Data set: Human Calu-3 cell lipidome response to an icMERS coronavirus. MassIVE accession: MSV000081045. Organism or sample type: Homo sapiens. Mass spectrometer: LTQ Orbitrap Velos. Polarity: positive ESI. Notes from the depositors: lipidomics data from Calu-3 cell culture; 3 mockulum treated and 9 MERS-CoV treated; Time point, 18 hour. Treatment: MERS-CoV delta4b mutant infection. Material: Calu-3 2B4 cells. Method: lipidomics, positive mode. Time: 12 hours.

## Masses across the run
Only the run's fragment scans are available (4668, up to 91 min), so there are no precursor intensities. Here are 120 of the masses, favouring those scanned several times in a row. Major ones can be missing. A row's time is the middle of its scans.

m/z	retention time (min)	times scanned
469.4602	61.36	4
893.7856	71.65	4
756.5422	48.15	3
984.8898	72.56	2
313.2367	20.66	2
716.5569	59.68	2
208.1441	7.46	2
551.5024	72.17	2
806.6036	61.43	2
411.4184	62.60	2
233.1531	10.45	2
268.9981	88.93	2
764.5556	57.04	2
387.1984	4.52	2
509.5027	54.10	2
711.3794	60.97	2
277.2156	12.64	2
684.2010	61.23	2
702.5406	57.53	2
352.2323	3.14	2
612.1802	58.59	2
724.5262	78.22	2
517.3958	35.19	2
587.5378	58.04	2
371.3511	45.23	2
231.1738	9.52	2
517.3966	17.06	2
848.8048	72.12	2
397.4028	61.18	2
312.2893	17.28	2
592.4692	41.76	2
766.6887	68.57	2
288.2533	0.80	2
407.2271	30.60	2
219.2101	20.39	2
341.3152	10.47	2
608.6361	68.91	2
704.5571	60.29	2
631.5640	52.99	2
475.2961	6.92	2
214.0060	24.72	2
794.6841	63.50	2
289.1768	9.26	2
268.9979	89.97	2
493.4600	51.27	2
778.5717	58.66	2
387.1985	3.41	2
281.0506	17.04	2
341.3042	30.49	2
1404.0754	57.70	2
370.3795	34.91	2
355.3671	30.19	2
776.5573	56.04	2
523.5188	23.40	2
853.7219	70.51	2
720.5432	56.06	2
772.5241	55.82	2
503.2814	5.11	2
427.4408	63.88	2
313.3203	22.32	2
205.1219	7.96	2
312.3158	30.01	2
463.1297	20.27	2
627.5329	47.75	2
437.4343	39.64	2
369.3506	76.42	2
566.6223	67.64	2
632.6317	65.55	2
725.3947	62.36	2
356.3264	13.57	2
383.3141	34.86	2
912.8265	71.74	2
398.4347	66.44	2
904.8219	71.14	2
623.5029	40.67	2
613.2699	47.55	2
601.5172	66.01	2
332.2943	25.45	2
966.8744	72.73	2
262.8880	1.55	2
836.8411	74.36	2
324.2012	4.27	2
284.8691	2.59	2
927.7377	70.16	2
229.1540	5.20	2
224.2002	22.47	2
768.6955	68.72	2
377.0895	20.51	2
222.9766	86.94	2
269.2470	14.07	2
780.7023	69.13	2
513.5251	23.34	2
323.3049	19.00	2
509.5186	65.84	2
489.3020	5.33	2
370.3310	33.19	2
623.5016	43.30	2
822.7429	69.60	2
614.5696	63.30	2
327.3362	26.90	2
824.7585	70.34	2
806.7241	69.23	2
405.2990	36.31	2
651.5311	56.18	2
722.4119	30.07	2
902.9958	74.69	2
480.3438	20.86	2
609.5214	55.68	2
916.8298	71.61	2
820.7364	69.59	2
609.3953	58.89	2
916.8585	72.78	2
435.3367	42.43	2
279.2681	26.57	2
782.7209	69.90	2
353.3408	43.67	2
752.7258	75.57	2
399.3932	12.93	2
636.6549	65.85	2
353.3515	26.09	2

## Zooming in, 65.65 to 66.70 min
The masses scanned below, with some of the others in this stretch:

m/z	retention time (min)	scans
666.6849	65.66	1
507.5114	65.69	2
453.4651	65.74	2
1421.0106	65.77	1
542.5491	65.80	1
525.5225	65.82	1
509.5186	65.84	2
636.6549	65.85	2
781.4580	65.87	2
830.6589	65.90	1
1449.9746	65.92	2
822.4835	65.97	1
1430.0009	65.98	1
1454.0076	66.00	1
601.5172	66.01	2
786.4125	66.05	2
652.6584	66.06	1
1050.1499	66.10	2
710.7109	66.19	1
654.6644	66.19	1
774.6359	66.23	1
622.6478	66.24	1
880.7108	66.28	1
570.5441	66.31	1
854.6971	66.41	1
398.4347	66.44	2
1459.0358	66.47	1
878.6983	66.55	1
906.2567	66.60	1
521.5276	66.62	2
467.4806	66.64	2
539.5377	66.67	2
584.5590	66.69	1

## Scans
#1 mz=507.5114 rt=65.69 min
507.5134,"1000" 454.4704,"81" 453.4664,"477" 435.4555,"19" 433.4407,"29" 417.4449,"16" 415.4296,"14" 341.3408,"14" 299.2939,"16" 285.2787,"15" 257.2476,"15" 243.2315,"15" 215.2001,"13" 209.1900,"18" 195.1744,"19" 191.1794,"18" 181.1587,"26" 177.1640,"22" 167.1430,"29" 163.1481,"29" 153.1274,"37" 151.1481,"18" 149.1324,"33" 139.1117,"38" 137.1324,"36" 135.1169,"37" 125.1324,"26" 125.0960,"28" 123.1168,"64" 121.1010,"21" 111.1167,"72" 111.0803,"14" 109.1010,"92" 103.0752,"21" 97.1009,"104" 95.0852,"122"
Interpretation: Ion formula probably C34H67O2+.
Peaks:
- 507.5134 = precursor
- 453.4664 = C30H61O2+
- 435.4555 = C30H59O+
- 433.4407 = C30H57O+
- 181.1587 = C12H21O+
- 177.1640 = C13H21+
- 167.1430 = C11H19O+
- 163.1481 = C12H19+
- 153.1274 = C10H17O+
- 149.1324 = C11H17+
- 139.1117 = C9H15O+
- 137.1324 = C10H17+
- 135.1169 = C10H15+
- 125.1324 = C9H17+
- 125.0960 = C8H13O+
- 123.1168 = C9H15+
- 121.1010 = C9H13+
- 111.1167 = C8H15+
- 109.1010 = C8H13+
- 103.0752 = C5H11O2+
- 97.1009 = C7H13+
- 95.0852 = C7H11+

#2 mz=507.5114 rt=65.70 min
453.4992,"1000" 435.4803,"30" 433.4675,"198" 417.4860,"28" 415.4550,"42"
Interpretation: Ion formula probably C34H67O2+. A better scan would help confirm this.

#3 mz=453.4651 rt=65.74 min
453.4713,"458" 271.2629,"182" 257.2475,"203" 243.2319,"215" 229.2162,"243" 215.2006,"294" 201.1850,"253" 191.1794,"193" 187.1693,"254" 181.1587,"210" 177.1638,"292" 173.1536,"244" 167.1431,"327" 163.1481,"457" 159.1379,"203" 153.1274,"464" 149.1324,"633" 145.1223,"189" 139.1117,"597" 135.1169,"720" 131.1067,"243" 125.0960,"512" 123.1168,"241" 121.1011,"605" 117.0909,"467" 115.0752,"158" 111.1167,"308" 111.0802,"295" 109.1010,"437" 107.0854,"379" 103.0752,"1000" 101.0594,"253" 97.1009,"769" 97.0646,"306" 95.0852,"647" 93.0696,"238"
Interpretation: Ion formula probably C30H61O2+. Class: Fatty Acyls.
Peaks:
- 453.4713 = precursor
- 271.2629 = C17H35O2+
- 257.2475 = C16H33O2+
- 243.2319 = C15H31O2+
- 229.2162 = C14H29O2+
- 215.2006 = C13H27O2+
- 201.1850 = C12H25O2+
- 191.1794 = C14H23+
- 187.1693 = C11H23O2+
- 181.1587 = C12H21O+
- 177.1638 = C13H21+
- 173.1536 = C10H21O2+
- 167.1431 = C11H19O+
- 163.1481 = C12H19+
- 159.1379 = C9H19O2+
- 153.1274 = C10H17O+
- 149.1324 = C11H17+
- 145.1223 = C8H17O2+
- 139.1117 = C9H15O+
- 135.1169 = C10H15+
- 131.1067 = C7H15O2+
- 125.0960 = C8H13O+
- 123.1168 = C9H15+
- 121.1011 = C9H13+
- 117.0909 = C6H13O2+
- 115.0752 = C6H11O2+
- 111.1167 = C8H15+
- 111.0802 = C7H11O+
- 109.1010 = C8H13+
- 107.0854 = C8H11+
- 103.0752 = C5H11O2+
- 101.0594 = C5H9O2+
- 97.1009 = C7H13+
- 97.0646 = C6H9O+
- 95.0852 = C7H11+
- 93.0696 = C7H9+

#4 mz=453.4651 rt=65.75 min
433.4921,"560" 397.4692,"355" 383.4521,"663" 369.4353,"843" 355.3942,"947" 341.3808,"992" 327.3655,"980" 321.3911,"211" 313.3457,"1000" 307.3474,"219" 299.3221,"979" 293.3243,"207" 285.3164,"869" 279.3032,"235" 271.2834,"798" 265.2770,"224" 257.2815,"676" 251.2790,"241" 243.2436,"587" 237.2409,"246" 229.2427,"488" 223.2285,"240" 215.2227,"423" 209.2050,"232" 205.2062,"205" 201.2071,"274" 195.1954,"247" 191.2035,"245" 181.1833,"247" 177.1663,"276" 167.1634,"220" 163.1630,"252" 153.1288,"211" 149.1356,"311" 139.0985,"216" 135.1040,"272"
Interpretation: Ion formula probably C30H61O2+. Much of the strong signal is not assigned to this ion.

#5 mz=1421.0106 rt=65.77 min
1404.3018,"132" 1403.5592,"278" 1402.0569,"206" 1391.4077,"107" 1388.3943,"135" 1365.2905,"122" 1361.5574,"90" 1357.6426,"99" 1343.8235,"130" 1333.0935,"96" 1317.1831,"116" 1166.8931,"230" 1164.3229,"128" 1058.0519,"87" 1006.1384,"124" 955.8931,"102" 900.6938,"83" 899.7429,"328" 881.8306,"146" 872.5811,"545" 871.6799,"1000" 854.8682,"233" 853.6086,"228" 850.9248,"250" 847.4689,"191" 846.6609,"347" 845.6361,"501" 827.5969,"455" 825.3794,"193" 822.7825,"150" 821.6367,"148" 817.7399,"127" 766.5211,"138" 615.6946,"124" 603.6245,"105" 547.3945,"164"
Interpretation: Ion formula probably C77H146NO17P2+. What was isolated is the M+2 isotope of that ion.

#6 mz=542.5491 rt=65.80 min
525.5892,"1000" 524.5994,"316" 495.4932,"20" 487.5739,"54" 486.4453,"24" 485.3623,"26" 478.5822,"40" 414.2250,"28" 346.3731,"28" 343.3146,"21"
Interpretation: Ion formula probably C34H72NO3+. Much of the strong signal is not assigned to this ion.

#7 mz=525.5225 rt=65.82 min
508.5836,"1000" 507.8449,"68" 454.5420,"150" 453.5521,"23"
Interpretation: Likely inorganic or metal-containing ion.

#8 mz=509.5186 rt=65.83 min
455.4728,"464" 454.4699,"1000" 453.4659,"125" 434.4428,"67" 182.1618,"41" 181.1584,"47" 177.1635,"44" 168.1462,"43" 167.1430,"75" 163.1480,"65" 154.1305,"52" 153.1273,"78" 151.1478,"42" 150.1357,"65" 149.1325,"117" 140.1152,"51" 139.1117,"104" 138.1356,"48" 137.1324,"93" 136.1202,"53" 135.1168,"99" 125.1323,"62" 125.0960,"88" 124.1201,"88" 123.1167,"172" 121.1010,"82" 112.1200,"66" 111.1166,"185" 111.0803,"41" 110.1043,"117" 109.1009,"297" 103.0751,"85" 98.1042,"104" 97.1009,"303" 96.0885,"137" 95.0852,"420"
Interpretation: Low-mass fragments fit 167.1430 C11H19O+, 163.1480 C12H19+, 153.1273 C10H17O+, 149.1325 C11H17+, 139.1117 C9H15O+, 137.1324 C10H17+, 135.1168 C10H15+, 125.1323 C9H17+, 125.0960 C8H13O+, 123.1167 C9H15+, 121.1010 C9H13+, 111.1166 C8H15+, 109.1009 C8H13+, 103.0751 C5H11O2+, 97.1009 C7H13+, 95.0852 C7H11+. No confident formula. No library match.

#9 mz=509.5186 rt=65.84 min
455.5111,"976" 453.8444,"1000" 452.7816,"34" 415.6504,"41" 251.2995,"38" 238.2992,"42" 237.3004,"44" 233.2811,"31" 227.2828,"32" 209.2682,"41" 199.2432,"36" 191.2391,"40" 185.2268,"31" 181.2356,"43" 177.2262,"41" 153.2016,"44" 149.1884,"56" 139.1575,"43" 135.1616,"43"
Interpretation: Likely inorganic or metal-containing ion. A better scan would help confirm this.

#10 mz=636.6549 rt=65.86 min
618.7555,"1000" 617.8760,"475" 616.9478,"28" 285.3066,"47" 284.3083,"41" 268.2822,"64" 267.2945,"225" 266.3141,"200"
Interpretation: Likely inorganic or metal-containing ion. A better scan would help confirm this.

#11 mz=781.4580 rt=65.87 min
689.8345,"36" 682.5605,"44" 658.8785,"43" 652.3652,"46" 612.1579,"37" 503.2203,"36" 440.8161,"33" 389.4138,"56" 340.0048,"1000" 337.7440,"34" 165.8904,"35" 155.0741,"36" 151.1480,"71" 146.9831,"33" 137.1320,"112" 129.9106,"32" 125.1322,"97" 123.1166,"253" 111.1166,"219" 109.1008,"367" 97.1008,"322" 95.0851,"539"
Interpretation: Low-mass fragments fit 151.1480 C11H19+, 137.1320 C10H17+, 125.1322 C9H17+, 123.1166 C9H15+, 111.1166 C8H15+, 109.1008 C8H13+, 97.1008 C7H13+, 95.0851 C7H11+. No confident formula. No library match.

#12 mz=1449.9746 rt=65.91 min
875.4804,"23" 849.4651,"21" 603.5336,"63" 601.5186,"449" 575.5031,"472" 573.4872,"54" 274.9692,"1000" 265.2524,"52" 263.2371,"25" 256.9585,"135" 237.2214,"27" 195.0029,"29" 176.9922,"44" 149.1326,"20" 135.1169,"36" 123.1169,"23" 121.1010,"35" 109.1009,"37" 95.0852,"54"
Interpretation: Ion formula probably C79H144NaO17P2+.
Peaks:
- 274.9692 = C3H10NaO9P2+
- 265.2524 = C18H33O+
- 256.9585 = C3H8NaO8P2+
- 176.9922 = C3H7NaO5P+
- 95.0852 = C7H11+

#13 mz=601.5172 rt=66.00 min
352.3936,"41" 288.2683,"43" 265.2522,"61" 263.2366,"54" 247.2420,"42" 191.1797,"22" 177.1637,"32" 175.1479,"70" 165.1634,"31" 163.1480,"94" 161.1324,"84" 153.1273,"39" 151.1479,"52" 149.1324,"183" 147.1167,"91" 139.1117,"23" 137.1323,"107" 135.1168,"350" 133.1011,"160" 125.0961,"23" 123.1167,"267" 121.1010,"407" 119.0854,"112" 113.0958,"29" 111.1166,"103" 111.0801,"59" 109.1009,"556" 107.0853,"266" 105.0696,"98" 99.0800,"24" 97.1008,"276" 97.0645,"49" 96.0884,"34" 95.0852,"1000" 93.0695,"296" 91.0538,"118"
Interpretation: Ion C39H69O4+, likely [M+H-H2O]+ of C39H70O5; structure open.
Peaks:
- 265.2522 = C18H33O+
- 263.2366 = C18H31O+
- 247.2420 = C18H31+
- 175.1479 = C13H19+
- 163.1480 = C12H19+
- 161.1324 = C12H17+
- 151.1479 = C11H19+
- 149.1324 = C11H17+
- 147.1167 = C11H15+
- 137.1323 = C10H17+
- 135.1168 = C10H15+
- 133.1011 = C10H13+
- 123.1167 = C9H15+
- 121.1010 = C9H13+
- 119.0854 = C9H11+
- 111.1166 = C8H15+
- 111.0801 = C7H11O+
- 109.1009 = C8H13+
- 107.0853 = C8H11+
- 105.0696 = C8H9+
- 97.1008 = C7H13+
- 97.0645 = C6H9O+
- 95.0852 = C7H11+
- 93.0695 = C7H9+
- 91.0538 = C7H7+

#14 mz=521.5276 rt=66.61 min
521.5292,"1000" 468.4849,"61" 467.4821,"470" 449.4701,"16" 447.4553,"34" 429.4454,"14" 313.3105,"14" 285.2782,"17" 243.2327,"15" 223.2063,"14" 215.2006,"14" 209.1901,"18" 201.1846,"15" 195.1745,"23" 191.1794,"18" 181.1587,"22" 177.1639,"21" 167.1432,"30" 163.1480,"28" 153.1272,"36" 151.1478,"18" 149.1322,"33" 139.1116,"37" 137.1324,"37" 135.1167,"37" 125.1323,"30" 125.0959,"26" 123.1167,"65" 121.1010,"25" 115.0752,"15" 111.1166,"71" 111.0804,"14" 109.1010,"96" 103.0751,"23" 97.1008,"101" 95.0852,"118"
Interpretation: Ion formula probably C35H69O2+. This ion alone may not settle the call.
Peaks:
- 521.5292 = precursor
- 467.4821 = C31H63O2+
- 447.4553 = C31H59O+
- 195.1745 = C13H23O+
- 181.1587 = C12H21O+
- 177.1639 = C13H21+
- 167.1432 = C11H19O+
- 163.1480 = C12H19+
- 153.1272 = C10H17O+
- 149.1322 = C11H17+
- 139.1116 = C9H15O+
- 137.1324 = C10H17+
- 135.1167 = C10H15+
- 125.1323 = C9H17+
- 125.0959 = C8H13O+
- 123.1167 = C9H15+
- 121.1010 = C9H13+
- 111.1166 = C8H15+
- 109.1010 = C8H13+
- 103.0751 = C5H11O2+
- 97.1008 = C7H13+
- 95.0852 = C7H11+

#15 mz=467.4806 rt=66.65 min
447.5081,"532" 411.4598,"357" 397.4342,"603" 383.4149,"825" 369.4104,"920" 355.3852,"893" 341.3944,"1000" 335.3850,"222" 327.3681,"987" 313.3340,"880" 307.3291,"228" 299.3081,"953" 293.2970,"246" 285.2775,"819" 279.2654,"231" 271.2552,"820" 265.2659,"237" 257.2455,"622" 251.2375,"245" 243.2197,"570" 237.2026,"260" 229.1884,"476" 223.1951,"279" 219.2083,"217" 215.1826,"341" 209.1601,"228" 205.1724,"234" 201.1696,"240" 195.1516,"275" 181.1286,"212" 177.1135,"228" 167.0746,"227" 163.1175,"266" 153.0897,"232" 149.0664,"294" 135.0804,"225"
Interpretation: Ion formula probably C31H63O2+. A better scan would help confirm this. Much of the strong signal is not assigned to this ion.

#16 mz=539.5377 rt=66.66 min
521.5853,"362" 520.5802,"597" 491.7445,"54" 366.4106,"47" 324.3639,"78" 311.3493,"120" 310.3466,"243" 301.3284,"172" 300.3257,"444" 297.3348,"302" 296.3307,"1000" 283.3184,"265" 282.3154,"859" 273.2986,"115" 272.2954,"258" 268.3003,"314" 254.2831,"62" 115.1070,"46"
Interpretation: Ion formula C35H71O3+; adduct and structure open. A better scan would help confirm this.

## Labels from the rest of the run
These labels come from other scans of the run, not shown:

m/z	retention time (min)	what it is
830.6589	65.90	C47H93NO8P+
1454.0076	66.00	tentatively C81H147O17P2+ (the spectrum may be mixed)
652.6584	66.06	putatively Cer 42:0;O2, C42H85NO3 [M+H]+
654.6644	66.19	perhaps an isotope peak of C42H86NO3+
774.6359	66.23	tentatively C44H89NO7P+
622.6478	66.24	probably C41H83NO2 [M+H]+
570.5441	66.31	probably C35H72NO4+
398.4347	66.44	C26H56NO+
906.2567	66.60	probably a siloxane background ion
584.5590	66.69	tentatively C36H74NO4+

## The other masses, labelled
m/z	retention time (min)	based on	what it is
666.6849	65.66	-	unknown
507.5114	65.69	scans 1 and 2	tentatively C34H67O2+
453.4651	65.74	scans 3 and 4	tentatively C30H61O2+
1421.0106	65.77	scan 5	perhaps an isotope peak of C77H146NO17P2+
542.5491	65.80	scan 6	tentatively C34H72NO3+ (the spectrum may be mixed)
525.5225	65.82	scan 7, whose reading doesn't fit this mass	unknown
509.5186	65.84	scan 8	unknown
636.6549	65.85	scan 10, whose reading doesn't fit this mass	unknown
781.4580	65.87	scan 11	unknown
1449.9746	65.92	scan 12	tentatively C79H144NaO17P2+
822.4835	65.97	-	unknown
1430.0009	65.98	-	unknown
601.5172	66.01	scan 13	probably C39H70O5 [M+H-H2O]+
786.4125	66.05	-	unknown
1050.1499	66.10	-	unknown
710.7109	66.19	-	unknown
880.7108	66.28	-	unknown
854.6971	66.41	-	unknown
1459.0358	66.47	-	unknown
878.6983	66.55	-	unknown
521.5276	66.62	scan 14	tentatively C35H69O2+
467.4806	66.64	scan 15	tentatively C31H63O2+ (the spectrum may be mixed)
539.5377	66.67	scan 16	probably C35H71O3+